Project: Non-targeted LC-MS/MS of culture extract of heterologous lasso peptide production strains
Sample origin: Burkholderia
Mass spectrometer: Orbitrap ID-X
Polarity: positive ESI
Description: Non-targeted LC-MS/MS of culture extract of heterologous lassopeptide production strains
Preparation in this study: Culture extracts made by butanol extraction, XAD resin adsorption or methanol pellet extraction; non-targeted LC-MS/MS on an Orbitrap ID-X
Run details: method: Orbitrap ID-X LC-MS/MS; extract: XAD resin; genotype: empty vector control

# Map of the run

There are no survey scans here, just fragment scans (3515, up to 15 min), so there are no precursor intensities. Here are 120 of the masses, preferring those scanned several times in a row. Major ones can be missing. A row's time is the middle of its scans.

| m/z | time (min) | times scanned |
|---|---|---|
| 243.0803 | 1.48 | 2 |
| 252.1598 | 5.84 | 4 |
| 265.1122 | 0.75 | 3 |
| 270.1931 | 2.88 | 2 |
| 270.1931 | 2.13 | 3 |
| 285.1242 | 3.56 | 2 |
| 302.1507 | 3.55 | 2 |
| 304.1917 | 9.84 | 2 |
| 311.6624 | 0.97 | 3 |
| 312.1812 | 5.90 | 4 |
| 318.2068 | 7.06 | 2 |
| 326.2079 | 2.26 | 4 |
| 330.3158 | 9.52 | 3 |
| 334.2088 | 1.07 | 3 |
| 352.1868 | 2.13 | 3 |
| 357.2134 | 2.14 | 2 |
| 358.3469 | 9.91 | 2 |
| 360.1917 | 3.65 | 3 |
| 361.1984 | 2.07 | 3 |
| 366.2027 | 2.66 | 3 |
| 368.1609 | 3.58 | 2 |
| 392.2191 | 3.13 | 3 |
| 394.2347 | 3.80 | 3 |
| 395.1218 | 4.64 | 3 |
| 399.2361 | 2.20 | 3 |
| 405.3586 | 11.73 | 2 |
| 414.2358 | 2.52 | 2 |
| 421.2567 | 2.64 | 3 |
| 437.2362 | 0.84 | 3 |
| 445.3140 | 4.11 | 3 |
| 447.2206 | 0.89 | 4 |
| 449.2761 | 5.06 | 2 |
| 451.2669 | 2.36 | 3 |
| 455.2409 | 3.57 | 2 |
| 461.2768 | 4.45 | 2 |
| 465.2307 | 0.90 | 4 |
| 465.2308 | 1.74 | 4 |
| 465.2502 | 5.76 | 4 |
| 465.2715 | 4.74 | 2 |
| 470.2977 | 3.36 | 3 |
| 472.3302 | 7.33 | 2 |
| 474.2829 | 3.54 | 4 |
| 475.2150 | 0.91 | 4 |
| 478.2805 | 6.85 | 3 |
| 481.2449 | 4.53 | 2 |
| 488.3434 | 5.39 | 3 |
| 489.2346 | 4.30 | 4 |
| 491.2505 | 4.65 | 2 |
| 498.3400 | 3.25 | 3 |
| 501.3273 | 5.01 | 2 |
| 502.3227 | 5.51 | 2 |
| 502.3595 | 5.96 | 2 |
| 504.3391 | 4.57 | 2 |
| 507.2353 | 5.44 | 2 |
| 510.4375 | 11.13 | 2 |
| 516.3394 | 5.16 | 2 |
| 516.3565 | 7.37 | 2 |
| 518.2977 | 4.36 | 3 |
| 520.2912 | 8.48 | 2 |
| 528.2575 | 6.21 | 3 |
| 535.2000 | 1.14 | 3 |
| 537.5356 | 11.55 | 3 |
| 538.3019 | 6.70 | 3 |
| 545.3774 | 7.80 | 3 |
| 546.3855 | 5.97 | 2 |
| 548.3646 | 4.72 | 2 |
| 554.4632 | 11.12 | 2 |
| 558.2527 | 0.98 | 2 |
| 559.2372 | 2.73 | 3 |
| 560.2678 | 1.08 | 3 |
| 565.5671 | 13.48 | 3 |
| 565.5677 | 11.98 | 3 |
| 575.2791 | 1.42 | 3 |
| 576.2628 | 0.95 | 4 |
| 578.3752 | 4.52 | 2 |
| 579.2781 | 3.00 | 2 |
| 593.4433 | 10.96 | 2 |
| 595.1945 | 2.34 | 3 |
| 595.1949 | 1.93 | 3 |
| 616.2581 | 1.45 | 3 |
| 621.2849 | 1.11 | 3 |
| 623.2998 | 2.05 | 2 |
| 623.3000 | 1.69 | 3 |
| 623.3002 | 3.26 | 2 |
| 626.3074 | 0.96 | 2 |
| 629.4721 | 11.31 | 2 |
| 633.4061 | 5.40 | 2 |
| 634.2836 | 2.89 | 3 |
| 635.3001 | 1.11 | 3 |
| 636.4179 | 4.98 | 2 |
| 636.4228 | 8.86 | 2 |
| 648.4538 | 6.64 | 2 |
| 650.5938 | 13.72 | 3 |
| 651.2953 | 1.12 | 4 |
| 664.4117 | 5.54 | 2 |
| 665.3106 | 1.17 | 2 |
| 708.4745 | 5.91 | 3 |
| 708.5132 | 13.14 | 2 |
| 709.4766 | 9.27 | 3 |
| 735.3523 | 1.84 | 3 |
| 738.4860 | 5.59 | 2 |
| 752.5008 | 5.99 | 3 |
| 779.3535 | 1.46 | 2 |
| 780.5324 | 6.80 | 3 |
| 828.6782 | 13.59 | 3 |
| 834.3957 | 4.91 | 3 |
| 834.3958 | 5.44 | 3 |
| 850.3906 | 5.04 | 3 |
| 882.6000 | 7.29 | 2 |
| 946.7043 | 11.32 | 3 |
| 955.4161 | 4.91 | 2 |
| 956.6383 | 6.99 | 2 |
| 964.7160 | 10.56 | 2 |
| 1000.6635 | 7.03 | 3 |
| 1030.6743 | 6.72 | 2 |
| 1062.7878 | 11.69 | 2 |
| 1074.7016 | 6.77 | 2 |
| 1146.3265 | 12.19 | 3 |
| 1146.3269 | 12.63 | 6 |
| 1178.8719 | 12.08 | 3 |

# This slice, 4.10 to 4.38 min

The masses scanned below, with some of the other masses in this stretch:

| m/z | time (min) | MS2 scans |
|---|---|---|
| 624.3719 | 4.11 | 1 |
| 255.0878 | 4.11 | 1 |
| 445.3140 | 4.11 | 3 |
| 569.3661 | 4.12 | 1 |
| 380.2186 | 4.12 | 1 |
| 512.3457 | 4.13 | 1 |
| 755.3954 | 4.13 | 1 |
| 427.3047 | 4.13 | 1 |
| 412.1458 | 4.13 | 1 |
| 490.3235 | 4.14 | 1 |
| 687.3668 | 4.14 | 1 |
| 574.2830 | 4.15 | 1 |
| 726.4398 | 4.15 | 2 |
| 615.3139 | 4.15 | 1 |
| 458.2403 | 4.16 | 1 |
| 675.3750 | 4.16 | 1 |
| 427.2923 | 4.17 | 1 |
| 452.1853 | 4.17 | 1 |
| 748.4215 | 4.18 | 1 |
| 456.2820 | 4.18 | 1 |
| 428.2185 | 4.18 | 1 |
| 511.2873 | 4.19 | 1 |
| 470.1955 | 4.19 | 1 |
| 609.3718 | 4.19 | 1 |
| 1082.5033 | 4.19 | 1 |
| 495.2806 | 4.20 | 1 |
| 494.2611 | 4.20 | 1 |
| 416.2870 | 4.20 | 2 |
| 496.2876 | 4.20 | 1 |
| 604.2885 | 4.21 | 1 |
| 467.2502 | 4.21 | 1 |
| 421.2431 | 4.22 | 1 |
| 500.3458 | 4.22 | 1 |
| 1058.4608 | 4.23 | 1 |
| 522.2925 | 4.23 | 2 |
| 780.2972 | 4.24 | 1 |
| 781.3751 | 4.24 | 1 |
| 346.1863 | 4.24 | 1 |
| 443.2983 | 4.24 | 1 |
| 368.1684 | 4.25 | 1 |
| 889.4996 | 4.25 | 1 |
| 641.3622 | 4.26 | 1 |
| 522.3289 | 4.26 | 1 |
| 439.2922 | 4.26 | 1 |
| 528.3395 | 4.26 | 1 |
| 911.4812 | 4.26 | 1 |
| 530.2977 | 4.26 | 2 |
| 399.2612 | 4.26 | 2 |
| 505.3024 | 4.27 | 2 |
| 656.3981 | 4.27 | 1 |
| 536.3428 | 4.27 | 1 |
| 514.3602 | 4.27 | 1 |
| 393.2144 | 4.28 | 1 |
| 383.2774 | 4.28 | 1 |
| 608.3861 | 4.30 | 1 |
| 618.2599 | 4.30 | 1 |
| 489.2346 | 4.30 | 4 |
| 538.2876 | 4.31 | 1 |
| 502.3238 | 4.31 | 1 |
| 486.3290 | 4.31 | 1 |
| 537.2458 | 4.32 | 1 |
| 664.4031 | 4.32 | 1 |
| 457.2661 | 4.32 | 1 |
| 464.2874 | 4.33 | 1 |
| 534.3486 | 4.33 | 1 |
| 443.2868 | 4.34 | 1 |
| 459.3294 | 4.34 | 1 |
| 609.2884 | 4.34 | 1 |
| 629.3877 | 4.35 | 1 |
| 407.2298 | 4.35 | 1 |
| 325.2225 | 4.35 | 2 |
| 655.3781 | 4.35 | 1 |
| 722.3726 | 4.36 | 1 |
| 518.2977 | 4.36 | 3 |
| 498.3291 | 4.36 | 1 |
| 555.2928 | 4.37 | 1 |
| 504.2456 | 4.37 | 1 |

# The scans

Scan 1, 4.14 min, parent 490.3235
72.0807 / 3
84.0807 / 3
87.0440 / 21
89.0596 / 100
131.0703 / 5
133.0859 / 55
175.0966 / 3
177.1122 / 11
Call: Likely COCCOCCOCCOCCOCCOCCOCCOCCOCCOCCO (C21H44O11, [M+NH4]+). Confidence 0.72. Likely class: Organooxygen compounds.
Fragment ions:
- 87.0440 C4H7O2+
- 89.0596 C4H9O2+
- 131.0703 C6H11O3+
- 177.1122 C8H17O4+
Possible structures for C21H44O11 [M+NH4]+ (probability):
- COCCOCCOCCOCCOCCOCCOCCOCCOCCOCCO 72%
- none of these 28%

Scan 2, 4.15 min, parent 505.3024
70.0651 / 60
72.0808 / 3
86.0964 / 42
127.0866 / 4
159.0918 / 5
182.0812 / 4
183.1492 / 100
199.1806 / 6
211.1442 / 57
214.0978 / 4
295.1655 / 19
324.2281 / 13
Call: Ion C26H41N4O6+, likely [M+H]+ of C26H40N4O6; structure open. Confidence 0.98.
Fragment ions:
- 70.0651 C4H8N+
- 86.0964 C5H12N+
- 159.0918 C10H11N2+
- 182.0812 C9H12NO3+
- 183.1492 C10H19N2O+
- 199.1806 C11H23N2O+
- 211.1442 C11H19N2O2+
- 214.0978 C12H12N3O+
- 295.1655 C15H23N2O4+
- 324.2281 C17H30N3O3+

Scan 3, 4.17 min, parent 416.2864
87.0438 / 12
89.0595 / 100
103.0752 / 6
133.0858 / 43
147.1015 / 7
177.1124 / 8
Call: Ion C18H42NO9+, likely [M+NH4]+ of C18H38O9; structure open. Confidence 0.98.
Fragment ions:
- 87.0438 C4H7O2+
- 89.0595 C4H9O2+
- 103.0752 C5H11O2+
- 147.1015 C7H15O3+
- 177.1124 C8H17O4+
Possible structures for C18H38O9 [M+NH4]+ (probability):
- CC(O)COC(C)COCCOCCOCCOCCOCCOCCO (in silico) 13%
- COCCOCCOCCOCCOCCOCCOCCOCCCO 5%
- COCCOCCOCCOCCOCCOCCOCCOCCOC 5%
- CC(CO)OCC(C)OCCOCCOCCOCCOCCOCCO (in silico) 3%
- none of these 74%

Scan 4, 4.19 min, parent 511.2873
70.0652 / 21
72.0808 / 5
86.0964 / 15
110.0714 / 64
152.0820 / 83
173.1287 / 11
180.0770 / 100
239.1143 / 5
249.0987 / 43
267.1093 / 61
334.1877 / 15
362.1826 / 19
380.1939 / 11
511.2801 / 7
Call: Ion formula probably C23H39N6O7+. This spectrum alone may not be enough to confirm it. Confidence 0.63.
Fragment ions:
- 70.0652 C4H8N+
- 72.0808 C4H10N+
- 86.0964 C5H12N+
- 110.0714 C5H8N3+
- 152.0820 C7H10N3O+
- 173.1287 C8H17N2O2+
- 180.0770 C8H10N3O2+
- 239.1143 C10H15N4O3+
- 249.0987 C11H13N4O3+
- 267.1093 C11H15N4O4+
- 334.1877 C16H24N5O3+
- 362.1826 C17H24N5O4+
- 380.1939 C17H26N5O5+

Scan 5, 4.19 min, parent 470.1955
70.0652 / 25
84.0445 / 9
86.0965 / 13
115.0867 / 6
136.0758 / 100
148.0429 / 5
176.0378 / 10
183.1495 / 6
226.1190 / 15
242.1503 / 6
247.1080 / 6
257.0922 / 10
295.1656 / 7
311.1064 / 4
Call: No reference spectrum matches. Ranked ion formulas (unconfirmed): C21H32N3O7S+ 0.31. By mass alone: 136.0758 C8H10NO+, 115.0867 C5H11N2O+, 86.0965 C5H12N+, 84.0445 C4H6NO+, 70.0652 C4H8N+. Often a marker: 136.0758 (tyrosine immonium), 70.0652 (proline immonium); isomers are possible.

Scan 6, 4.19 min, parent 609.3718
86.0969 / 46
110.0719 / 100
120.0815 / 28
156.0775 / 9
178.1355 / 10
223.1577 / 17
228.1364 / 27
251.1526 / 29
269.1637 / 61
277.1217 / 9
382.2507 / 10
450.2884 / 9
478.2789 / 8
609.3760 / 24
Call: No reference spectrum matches. No confident formula. By mass alone: 86.0969 C5H12N+. Often a marker: 86.0969 (leucine or isoleucine immonium); isomers are possible.

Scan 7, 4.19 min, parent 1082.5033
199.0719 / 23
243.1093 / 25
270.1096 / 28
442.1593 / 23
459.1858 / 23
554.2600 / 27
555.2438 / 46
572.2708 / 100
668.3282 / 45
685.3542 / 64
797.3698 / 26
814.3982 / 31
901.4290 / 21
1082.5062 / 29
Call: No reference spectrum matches. No confident formula.

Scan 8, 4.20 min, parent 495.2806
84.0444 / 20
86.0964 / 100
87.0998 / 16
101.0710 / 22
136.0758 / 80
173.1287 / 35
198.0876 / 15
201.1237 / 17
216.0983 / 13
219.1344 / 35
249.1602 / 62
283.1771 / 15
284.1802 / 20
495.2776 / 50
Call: Appears at about the same time as scan 1, and together they fit one molecule, C21H44O11, as [M+NH4]+ there and [M+Na]+ here. Without that clue: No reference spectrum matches. No confident formula. By mass alone: 173.1287 C8H17N2O2+, 136.0758 C8H10NO+, 101.0710 C4H9N2O+, 86.0964 C5H12N+, 84.0444 C4H6NO+. Often a marker: 136.0758 (tyrosine immonium), 86.0964 (leucine or isoleucine immonium), 84.0444 (glutamate or glutamine fragment); isomers are possible.

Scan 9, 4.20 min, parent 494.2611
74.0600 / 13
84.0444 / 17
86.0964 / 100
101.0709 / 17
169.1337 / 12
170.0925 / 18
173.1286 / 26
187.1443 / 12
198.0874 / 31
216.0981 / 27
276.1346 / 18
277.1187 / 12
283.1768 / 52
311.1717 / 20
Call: Ion formula probably C23H36N5O7+. This ion alone may not settle the call. Confidence 0.56.
Fragment ions:
- 74.0600 C3H8NO+
- 84.0444 C4H6NO+
- 86.0964 C5H12N+
- 101.0709 C4H9N2O+
- 169.1337 C9H17N2O+
- 170.0925 C7H12N3O2+
- 173.1286 C8H17N2O2+
- 187.1443 C9H19N2O2+
- 198.0874 C8H12N3O3+
- 216.0981 C8H14N3O4+
- 276.1346 C14H18N3O3+
- 277.1187 C14H17N2O4+
- 283.1768 C13H23N4O3+
- 311.1717 C14H23N4O4+

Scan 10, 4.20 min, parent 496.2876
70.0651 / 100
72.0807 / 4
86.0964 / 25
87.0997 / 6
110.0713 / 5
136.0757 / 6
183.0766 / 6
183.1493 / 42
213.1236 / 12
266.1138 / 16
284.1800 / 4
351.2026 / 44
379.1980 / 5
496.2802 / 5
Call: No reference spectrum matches. No confident formula. By mass alone: 136.0757 C8H10NO+, 110.0713 C5H8N3+, 86.0964 C5H12N+, 70.0651 C4H8N+. Often a marker: 86.0964 (leucine or isoleucine immonium), 70.0651 (proline immonium); isomers are possible.

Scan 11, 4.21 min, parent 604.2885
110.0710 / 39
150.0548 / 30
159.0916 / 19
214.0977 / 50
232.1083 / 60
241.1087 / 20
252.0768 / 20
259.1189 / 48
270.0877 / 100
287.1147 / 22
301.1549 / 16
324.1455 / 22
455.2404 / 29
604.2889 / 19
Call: Ion formula probably C31H38N7O6+. Confidence 0.54.
Fragment ions:
- 110.0710 C5H8N3+
- 150.0548 C8H8NO2+
- 159.0916 C10H11N2+
- 214.0977 C12H12N3O+
- 232.1083 C12H14N3O2+
- 241.1087 C13H13N4O+
- 252.0768 C14H10N3O2+
- 259.1189 C13H15N4O2+
- 270.0877 C14H12N3O3+
- 287.1147 C14H15N4O3+
- 301.1549 C17H21N2O3+
- 455.2404 C23H31N6O4+
- 604.2889 precursor

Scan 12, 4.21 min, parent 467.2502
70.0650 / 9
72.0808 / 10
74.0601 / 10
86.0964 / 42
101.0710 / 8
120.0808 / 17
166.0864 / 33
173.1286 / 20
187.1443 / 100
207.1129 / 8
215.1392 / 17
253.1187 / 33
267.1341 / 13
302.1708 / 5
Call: Ion C22H35N4O7+, likely [M+H]+ of C22H34N4O7; structure open. Confidence 0.79. Likely class: Polypeptides.
Fragment ions:
- 70.0650 C4H8N+
- 72.0808 C4H10N+
- 74.0601 C3H8NO+
- 86.0964 C5H12N+
- 101.0710 C4H9N2O+
- 120.0808 C8H10N+
- 166.0864 C9H12NO2+
- 173.1286 C8H17N2O2+
- 187.1443 C9H19N2O2+
- 207.1129 C11H15N2O2+
- 215.1392 C10H19N2O3+
- 253.1187 C12H17N2O4+
- 267.1341 C13H19N2O4+
- 302.1708 C13H24N3O5+

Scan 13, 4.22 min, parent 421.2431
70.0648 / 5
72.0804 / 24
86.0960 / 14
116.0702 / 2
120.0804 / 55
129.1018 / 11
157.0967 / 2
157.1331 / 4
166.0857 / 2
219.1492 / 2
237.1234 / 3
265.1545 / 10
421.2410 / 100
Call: Elutes with scan 3, and the two masses fit one molecule, C18H38O9, as [M+NH4]+ there and [M+Na]+ here. From this scan alone: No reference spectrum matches. No confident formula. By mass alone: 120.0804 C8H10N+, 86.0960 C5H12N+, 72.0804 C4H10N+, 70.0648 C4H8N+. Often a marker: 120.0804 (phenylalanine immonium), 86.0960 (leucine or isoleucine immonium); isomers are possible.

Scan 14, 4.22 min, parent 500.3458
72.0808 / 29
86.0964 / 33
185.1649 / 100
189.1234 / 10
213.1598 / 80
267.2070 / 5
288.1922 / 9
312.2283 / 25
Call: Ion C24H46N5O6+, likely [M+H]+ of C24H45N5O6; structure open. Confidence 0.99.
Fragment ions:
- 72.0808 C4H10N+
- 86.0964 C5H12N+
- 185.1649 C10H21N2O+
- 189.1234 C8H17N2O3+
- 213.1598 C11H21N2O2+
- 267.2070 C15H27N2O2+
- 288.1922 C13H26N3O4+
- 312.2283 C16H30N3O3+
Possible structures for C24H45N5O6 [M+H]+ (probability):
- CC(C)CC(N)C(=O)NC(C(=O)NC(C(=O)NC(CC(C)C)C(=O)NCC(=O)O)C(C)C)C(C)C (in silico) 6%
- CCC(C)C(NC(=O)C(N)C(C)C)C(=O)NC(C(=O)NC(C(=O)NCC(=O)O)C(C)CC)C(C)C 4%
- none of these 90%

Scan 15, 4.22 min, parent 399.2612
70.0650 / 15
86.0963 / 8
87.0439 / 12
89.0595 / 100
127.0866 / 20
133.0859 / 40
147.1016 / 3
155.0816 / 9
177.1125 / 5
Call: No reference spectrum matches. Ranked ion formulas (unconfirmed): C19H35N4O5+ 0.84. The first would be C19H34N4O5 as [M+H]+. Under C19H35N4O5+: fragments: 155.0816 C7H11N2O2+, 127.0866 C6H11N2O+, 87.0439 C4H7O2+, 86.0963 C5H12N+, 70.0650 C4H8N+.

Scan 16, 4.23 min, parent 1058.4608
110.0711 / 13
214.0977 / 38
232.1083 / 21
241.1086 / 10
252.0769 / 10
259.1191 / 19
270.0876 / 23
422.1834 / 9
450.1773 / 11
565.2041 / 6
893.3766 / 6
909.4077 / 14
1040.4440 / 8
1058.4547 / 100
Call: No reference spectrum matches. No confident formula. By mass alone: 110.0711 C5H8N3+. Often a marker: 110.0711 (histidine immonium); isomers are possible.

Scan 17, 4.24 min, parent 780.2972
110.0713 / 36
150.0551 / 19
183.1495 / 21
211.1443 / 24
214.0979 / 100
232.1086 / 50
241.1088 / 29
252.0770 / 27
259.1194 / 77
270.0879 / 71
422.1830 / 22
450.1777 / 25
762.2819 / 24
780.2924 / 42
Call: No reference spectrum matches. No confident formula. By mass alone: 110.0713 C5H8N3+. Often a marker: 110.0713 (histidine immonium); isomers are possible.

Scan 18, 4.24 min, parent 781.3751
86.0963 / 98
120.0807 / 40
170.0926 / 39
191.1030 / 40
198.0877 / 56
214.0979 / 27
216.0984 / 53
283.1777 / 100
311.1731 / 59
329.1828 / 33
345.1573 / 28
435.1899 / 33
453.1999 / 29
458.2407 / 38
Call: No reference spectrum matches. No confident formula. By mass alone: 170.0926 C7H12N3O2+, 120.0807 C8H10N+, 86.0963 C5H12N+. Often a marker: 120.0807 (phenylalanine immonium), 86.0963 (leucine or isoleucine immonium); isomers are possible.

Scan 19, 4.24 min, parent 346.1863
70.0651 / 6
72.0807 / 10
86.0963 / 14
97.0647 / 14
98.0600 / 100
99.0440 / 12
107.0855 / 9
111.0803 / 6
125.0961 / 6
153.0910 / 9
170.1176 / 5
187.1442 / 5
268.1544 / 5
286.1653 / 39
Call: Ion C16H28NO7+, likely [M+H]+ of C16H27NO7; structure open. Confidence 0.81.
Fragment ions:
- 70.0651 C4H8N+
- 72.0807 C4H10N+
- 86.0963 C5H12N+
- 97.0647 C6H9O+
- 98.0600 C5H8NO+
- 99.0440 C5H7O2+
- 107.0855 C8H11+
- 111.0803 C7H11O+
- 125.0961 C8H13O+
- 153.0910 C9H13O2+
- 170.1176 C9H16NO2+
- 268.1544 C14H22NO4+ (loss of C2H6O3)
- 286.1653 C14H24NO5+ (loss of C2H4O2)

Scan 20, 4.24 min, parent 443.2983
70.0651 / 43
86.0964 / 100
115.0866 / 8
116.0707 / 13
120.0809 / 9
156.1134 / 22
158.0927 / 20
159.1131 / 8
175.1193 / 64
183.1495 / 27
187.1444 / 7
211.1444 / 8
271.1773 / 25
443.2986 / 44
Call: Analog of leucylleucylarginine (CC(C)CC(N)C(=O)NC(CC(C)C)C(=O)NC(CCCN=C(N)N)C(=O)O); mass difference +42.0106, +C2H2O. Likely C20H38N6O5, observed as [M+H]+. Treat the relationship as a lead only.
Fragment ions:
- 70.0651 C4H8N+
- 86.0964 C5H12N+
- 115.0866 C5H11N2O+
- 116.0707 C5H10NO2+
- 120.0809 C8H10N+
- 156.1134 C7H14N3O+
- 158.0927 C6H12N3O2+
- 175.1193 C6H15N4O2+
- 271.1773 C12H23N4O3+
- 443.2986 precursor

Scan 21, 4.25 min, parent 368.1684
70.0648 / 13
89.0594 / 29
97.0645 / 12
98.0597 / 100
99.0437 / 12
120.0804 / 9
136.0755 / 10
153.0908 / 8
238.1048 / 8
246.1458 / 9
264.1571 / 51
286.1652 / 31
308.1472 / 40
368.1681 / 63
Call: Comes out with scan 19, and the two masses fit one molecule, C16H27NO7, as [M+H]+ there and [M+Na]+ here. The ion is then C16H27NNaO7+.
Fragment ions:
- 70.0648 C4H8N+
- 89.0594 C4H9O2+
- 97.0645 C6H9O+
- 98.0597 C5H8NO+
- 99.0437 C5H7O2+
- 120.0804 C8H10N+
- 136.0755 C8H10NO+
- 153.0908 C9H13O2+
- 238.1048 C10H17NNaO4+
- 246.1458 C13H21NNaO2+
- 264.1571 C13H23NNaO3+
- 286.1652 C14H24NO5+ (loss of C2H3NaO2)
- 308.1472 C14H23NNaO5+ (loss of C2H4O2)
- 368.1681 precursor

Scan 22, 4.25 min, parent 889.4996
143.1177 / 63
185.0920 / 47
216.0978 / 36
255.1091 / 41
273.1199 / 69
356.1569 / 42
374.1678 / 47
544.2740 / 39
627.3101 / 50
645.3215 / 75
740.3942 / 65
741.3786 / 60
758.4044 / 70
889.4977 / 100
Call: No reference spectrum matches. No confident formula. By mass alone: 143.1177 C7H15N2O+.

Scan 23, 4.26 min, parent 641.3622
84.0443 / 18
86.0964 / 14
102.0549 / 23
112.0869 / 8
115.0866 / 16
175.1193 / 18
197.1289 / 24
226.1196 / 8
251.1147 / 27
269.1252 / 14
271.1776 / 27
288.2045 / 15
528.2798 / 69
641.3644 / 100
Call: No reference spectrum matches. No confident formula. By mass alone: 115.0866 C5H11N2O+, 112.0869 C5H10N3+, 102.0549 C4H8NO2+, 86.0964 C5H12N+, 84.0443 C4H6NO+. Often a marker: 86.0964 (leucine or isoleucine immonium), 84.0443 (glutamate or glutamine fragment); isomers are possible.

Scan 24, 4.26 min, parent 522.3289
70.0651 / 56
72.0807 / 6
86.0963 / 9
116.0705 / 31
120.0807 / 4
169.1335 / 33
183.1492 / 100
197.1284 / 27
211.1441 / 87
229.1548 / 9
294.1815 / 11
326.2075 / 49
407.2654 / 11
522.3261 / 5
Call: Elutes with scan 2, and together they fit one molecule, C26H40N4O6, as [M+H]+ there and [M+NH4]+ here. From this scan alone: Ion C24H45N5NaO6+, likely [M+Na]+ of C24H45N5O6; structure open. This ion alone may not settle the call. Confidence 0.73.
Fragment ions:
- 70.0651 C4H8N+
- 72.0807 C4H10N+
- 86.0963 C5H12N+
- 116.0705 C5H10NO2+
- 169.1335 C9H17N2O+
- 183.1492 C10H19N2O+
- 197.1284 C10H17N2O2+
- 211.1441 C11H19N2O2+
- 229.1548 C11H21N2O3+
- 294.1815 C15H24N3O3+
- 326.2075 C16H28N3O4+
- 407.2654 C21H35N4O4+
- 522.3261 precursor

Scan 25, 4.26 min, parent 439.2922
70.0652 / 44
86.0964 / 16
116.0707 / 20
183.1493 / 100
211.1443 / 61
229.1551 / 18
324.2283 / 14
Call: Ion C22H39N4O5+, likely [M+H]+ of C22H38N4O5; structure open. Confidence 0.97. Likely class: Polypeptides.
Fragment ions:
- 70.0652 C4H8N+
- 86.0964 C5H12N+
- 116.0707 C5H10NO2+
- 183.1493 C10H19N2O+
- 211.1443 C11H19N2O2+
- 229.1551 C11H21N2O3+
- 324.2283 C17H30N3O3+
Possible structures for C22H38N4O5 [M+H]+ (probability):
- CC(C)CC(N)C(=O)N1CCCC1C(=O)NC(CC(C)C)C(=O)N1CCCC1C(=O)O (in silico) 7%
- CCC(C)C(N)C(=O)N1CCCC1C(=O)NC(CC(C)C)C(=O)N1CCCC1C(=O)O (in silico) 4%
- CCC(C)C(NC(=O)C1CCCN1C(=O)C(N)CC(C)C)C(=O)N1CCCC1C(=O)O (in silico) 3%
- none of these 86%

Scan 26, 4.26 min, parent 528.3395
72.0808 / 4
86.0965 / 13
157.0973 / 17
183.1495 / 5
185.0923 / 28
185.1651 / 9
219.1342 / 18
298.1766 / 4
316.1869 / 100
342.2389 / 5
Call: Ion formula probably C25H46N5O7+. Confidence 0.66.
Fragment ions:
- 86.0965 C5H12N+
- 157.0973 C7H13N2O2+
- 183.1495 C10H19N2O+
- 185.0923 C8H13N2O3+
- 185.1651 C10H21N2O+
- 219.1342 C9H19N2O4+
- 298.1766 C14H24N3O4+
- 316.1869 C14H26N3O5+
- 342.2389 C17H32N3O4+

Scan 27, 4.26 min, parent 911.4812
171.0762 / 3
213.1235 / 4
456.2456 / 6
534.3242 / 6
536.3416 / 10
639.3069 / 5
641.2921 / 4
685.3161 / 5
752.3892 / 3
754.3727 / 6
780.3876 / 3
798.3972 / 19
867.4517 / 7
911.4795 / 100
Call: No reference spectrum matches. No confident formula. By mass alone: 171.0762 C7H11N2O3+.

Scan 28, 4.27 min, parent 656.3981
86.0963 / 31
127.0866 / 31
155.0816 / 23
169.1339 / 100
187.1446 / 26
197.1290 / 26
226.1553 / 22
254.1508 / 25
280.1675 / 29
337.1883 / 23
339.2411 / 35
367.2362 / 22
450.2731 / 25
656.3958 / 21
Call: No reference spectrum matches. No confident formula. By mass alone: 169.1339 C9H17N2O+, 155.0816 C7H11N2O2+, 127.0866 C6H11N2O+, 86.0963 C5H12N+. Often a marker: 86.0963 (leucine or isoleucine immonium); isomers are possible.

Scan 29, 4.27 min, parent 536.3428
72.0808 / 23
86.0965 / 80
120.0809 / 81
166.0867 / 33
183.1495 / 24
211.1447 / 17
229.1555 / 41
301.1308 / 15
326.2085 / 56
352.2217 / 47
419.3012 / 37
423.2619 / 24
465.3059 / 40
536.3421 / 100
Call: Ion C25H47N5NaO6+, likely [M+Na]+ of C25H47N5O6; structure open. This ion alone may not settle the call. Confidence 0.93.
Fragment ions:
- 72.0808 C4H10N+
- 86.0965 C5H12N+
- 120.0809 C8H10N+
- 166.0867 C9H12NO2+
- 183.1495 C10H19N2O+
- 211.1447 C11H19N2O2+
- 352.2217 C16H31N3NaO4+
- 419.3012 C23H39N4O3+
- 536.3421 precursor

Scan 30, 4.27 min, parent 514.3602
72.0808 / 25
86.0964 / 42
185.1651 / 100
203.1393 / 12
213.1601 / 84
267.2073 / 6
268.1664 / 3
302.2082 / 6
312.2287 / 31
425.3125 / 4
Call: Elutes with scan 29, and the two masses fit one molecule, C25H47N5O6, as [M+Na]+ there and [M+H]+ here. The ion is then C25H48N5O6+.
Fragment ions:
- 72.0808 C4H10N+
- 86.0964 C5H12N+
- 185.1651 C10H21N2O+
- 203.1393 C9H19N2O3+
- 213.1601 C11H21N2O2+
- 267.2073 C15H27N2O2+
- 302.2082 C14H28N3O4+
- 312.2287 C16H30N3O3+

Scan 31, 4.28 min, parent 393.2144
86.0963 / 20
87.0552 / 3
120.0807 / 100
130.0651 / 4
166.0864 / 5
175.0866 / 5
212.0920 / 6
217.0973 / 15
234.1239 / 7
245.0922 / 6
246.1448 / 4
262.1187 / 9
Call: Ion C19H29N4O5+, likely [M+H]+ of C19H28N4O5; structure open. Confidence 0.99. Likely class: Polypeptides.
Fragment ions:
- 86.0963 C5H12N+
- 120.0807 C8H10N+
- 166.0864 C9H12NO2+
- 175.0866 C10H11N2O+
- 212.0920 C10H14NO4+
- 217.0973 C12H13N2O2+
- 234.1239 C12H16N3O2+
- 245.0922 C13H13N2O3+
- 246.1448 C10H20N3O4+
- 262.1187 C13H16N3O3+
Possible structures for C19H28N4O5 [M+H]+ (probability):
- Phe-Asn-Ile, CCC(C)C(NC(=O)C(CC(N)=O)NC(=O)C(N)Cc1ccccc1)C(=O)O 12%
- Phe-Asn-Leu, CC(C)CC(NC(=O)C(CC(N)=O)NC(=O)C(N)Cc1ccccc1)C(=O)O 4%
- none of these 84%

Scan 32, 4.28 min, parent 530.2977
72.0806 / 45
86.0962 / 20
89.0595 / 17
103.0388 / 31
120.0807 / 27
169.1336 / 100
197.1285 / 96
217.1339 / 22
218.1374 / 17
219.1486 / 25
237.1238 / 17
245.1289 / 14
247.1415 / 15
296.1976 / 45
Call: Ion formula probably C27H40N5O6+. Confidence 0.52.
Fragment ions:
- 72.0806 C4H10N+
- 86.0962 C5H12N+
- 103.0388 C4H7O3+
- 120.0807 C8H10N+
- 169.1336 C9H17N2O+
- 197.1285 C10H17N2O2+
- 217.1339 C13H17N2O+
- 219.1486 C13H19N2O+
- 237.1238 C12H17N2O3+
- 245.1289 C14H17N2O2+
- 296.1976 C15H26N3O3+

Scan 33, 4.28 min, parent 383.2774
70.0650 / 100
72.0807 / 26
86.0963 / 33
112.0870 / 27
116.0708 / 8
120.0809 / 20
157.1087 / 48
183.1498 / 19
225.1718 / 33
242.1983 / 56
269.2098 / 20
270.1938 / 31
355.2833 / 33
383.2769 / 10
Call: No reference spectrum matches. Ranked ion formulas (unconfirmed): C18H35N6O3+ 0.17. By mass alone: 157.1087 C6H13N4O+, 120.0809 C8H10N+, 116.0708 C5H10NO2+, 112.0870 C5H10N3+, 86.0963 C5H12N+, 72.0807 C4H10N+, 70.0650 C4H8N+. Often a marker: 120.0809 (phenylalanine immonium), 86.0963 (leucine or isoleucine immonium), 70.0650 (proline immonium); isomers are possible.

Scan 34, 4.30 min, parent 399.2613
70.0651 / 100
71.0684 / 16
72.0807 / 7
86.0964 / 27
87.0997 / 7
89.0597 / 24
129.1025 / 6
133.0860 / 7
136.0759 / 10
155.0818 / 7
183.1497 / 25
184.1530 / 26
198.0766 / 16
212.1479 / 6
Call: Ion formula probably C19H35N4O5+. Confidence 0.57.
Fragment ions:
- 70.0651 C4H8N+
- 72.0807 C4H10N+
- 86.0964 C5H12N+
- 129.1025 C6H13N2O+
- 136.0759 C8H10NO+
- 155.0818 C7H11N2O2+
- 183.1497 C10H19N2O+
- 198.0766 C9H12NO4+

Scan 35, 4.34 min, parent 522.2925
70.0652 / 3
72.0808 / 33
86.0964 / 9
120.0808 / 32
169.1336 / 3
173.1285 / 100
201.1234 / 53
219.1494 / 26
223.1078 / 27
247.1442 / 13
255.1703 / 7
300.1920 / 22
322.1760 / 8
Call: Ion formula probably C25H40N5O7+. Confidence 0.51.
Fragment ions:
- 72.0808 C4H10N+
- 86.0964 C5H12N+
- 120.0808 C8H10N+
- 173.1285 C8H17N2O2+
- 201.1234 C9H17N2O3+
- 219.1494 C13H19N2O+
- 223.1078 C11H15N2O3+
- 247.1442 C14H19N2O2+
- 255.1703 C13H23N2O3+
- 300.1920 C14H26N3O4+
- 322.1760 C16H24N3O4+

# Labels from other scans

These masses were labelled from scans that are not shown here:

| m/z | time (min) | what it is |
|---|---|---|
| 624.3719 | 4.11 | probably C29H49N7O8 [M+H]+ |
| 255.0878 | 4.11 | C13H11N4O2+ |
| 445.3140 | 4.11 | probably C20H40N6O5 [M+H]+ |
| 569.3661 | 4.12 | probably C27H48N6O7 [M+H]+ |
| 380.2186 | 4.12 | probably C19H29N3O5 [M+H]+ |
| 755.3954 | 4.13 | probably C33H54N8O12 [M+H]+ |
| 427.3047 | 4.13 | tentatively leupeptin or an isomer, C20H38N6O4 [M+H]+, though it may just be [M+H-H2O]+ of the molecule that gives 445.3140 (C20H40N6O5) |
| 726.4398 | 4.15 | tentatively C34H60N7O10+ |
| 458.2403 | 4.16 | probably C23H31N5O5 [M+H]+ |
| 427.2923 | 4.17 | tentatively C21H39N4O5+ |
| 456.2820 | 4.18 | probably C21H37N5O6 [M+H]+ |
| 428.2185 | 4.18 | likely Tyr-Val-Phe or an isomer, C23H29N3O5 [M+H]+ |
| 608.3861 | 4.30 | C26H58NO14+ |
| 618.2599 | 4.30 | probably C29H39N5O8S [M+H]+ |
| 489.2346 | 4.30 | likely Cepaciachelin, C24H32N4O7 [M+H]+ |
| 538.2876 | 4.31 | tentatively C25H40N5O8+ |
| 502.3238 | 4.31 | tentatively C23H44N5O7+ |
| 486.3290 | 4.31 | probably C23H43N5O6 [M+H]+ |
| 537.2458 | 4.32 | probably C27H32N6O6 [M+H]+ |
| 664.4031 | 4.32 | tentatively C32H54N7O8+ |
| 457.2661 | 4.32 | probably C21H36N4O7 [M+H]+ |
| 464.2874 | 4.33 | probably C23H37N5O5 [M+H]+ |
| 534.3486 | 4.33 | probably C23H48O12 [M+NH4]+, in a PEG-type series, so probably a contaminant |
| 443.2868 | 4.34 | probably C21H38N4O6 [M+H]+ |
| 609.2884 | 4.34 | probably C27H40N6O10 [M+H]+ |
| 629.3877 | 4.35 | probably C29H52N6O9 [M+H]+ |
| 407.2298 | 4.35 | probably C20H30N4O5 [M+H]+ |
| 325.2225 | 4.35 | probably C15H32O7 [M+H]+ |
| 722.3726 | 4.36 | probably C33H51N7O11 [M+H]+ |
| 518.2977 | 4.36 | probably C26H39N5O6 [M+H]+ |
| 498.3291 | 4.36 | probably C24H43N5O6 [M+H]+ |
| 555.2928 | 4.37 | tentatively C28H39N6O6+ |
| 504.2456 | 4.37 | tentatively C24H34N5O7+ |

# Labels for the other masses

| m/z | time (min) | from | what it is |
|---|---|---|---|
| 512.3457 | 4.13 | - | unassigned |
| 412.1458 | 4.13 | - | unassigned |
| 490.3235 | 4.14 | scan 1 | likely COCCOCCOCCOCCOCCOCCOCCOCCOCCOCCO, C21H44O11 [M+NH4]+, usually a lab contaminant |
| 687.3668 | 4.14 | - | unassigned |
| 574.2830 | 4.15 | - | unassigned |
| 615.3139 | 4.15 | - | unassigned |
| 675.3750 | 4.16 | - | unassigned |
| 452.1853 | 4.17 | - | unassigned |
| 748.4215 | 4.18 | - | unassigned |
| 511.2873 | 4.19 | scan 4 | tentatively C23H39N6O7+ |
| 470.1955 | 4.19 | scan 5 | unassigned |
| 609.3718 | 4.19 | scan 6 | unassigned |
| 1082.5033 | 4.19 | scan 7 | unassigned |
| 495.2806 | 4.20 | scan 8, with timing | probably [M+Na]+ of the molecule that gives 490.3235 (likely COCCOCCOCCOCCOCCOCCOCCOCCOCCOCCO), usually a lab contaminant |
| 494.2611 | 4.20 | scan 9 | tentatively C23H36N5O7+ |
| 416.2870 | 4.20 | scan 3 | probably C18H38O9 [M+NH4]+, in a PEG-type series, so probably a contaminant |
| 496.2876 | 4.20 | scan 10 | unassigned |
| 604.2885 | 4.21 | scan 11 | tentatively C31H38N7O6+ |
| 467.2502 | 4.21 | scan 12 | probably C22H34N4O7 [M+H]+ |
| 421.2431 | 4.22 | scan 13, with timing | probably [M+Na]+ of the molecule that gives 416.2870 (C18H38O9), in a PEG-type series, so probably a contaminant |
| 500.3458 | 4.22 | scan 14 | probably C24H45N5O6 [M+H]+ |
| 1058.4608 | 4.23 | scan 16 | unassigned |
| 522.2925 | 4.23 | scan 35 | tentatively C25H40N5O7+ |
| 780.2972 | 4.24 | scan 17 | unassigned |
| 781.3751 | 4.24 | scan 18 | unassigned |
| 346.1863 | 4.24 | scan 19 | probably C16H27NO7 [M+H]+ |
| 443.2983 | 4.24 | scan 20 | probably C20H38N6O5 [M+H]+ |
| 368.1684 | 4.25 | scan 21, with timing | probably [M+Na]+ of the molecule that gives 346.1863 (C16H27NO7) |
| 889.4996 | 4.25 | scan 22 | unassigned |
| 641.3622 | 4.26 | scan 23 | unassigned |
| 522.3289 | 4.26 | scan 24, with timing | probably [M+Na]+ of the molecule that gives 500.3458 (C24H45N5O6) |
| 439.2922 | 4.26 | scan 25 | probably C22H38N4O5 [M+H]+ |
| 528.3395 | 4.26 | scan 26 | tentatively C25H46N5O7+ |
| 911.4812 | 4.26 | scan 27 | unassigned |
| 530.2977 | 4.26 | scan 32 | tentatively C27H40N5O6+ |
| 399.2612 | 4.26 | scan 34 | tentatively C19H35N4O5+ |
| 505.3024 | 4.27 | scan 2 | probably C26H40N4O6 [M+H]+ |
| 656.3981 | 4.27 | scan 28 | unassigned |
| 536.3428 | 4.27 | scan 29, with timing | probably [M+Na]+ of the molecule that gives 514.3602 (C25H47N5O6) |
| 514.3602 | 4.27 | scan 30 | probably C25H47N5O6 [M+H]+ |
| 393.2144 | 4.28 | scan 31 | probably C19H28N4O5 [M+H]+ |
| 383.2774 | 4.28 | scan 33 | unassigned |
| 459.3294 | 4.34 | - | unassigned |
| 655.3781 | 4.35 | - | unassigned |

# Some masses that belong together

- At 4.14 min, 2 masses probably come from one molecule, likely COCCOCCOCCOCCOCCOCCOCCOCCOCCOCCO (C21H44O11), usually a lab contaminant: 490.3235 [M+NH4]+ and 495.2806 [M+Na]+.
- At 4.20 min, 2 masses probably come from one molecule, C18H38O9, in a PEG-type series, so probably a contaminant: 416.2870 [M+NH4]+ and 421.2431 [M+Na]+.
- At 4.22 min, 2 masses probably come from one molecule, C24H45N5O6: 500.3458 [M+H]+ and 522.3289 [M+Na]+.
- At 4.24 min, 2 masses probably come from one molecule, C16H27NO7: 346.1863 [M+H]+ and 368.1684 [M+Na]+.
- At 4.27 min, 2 masses probably come from one molecule, C25H47N5O6: 514.3602 [M+H]+ and 536.3428 [M+Na]+.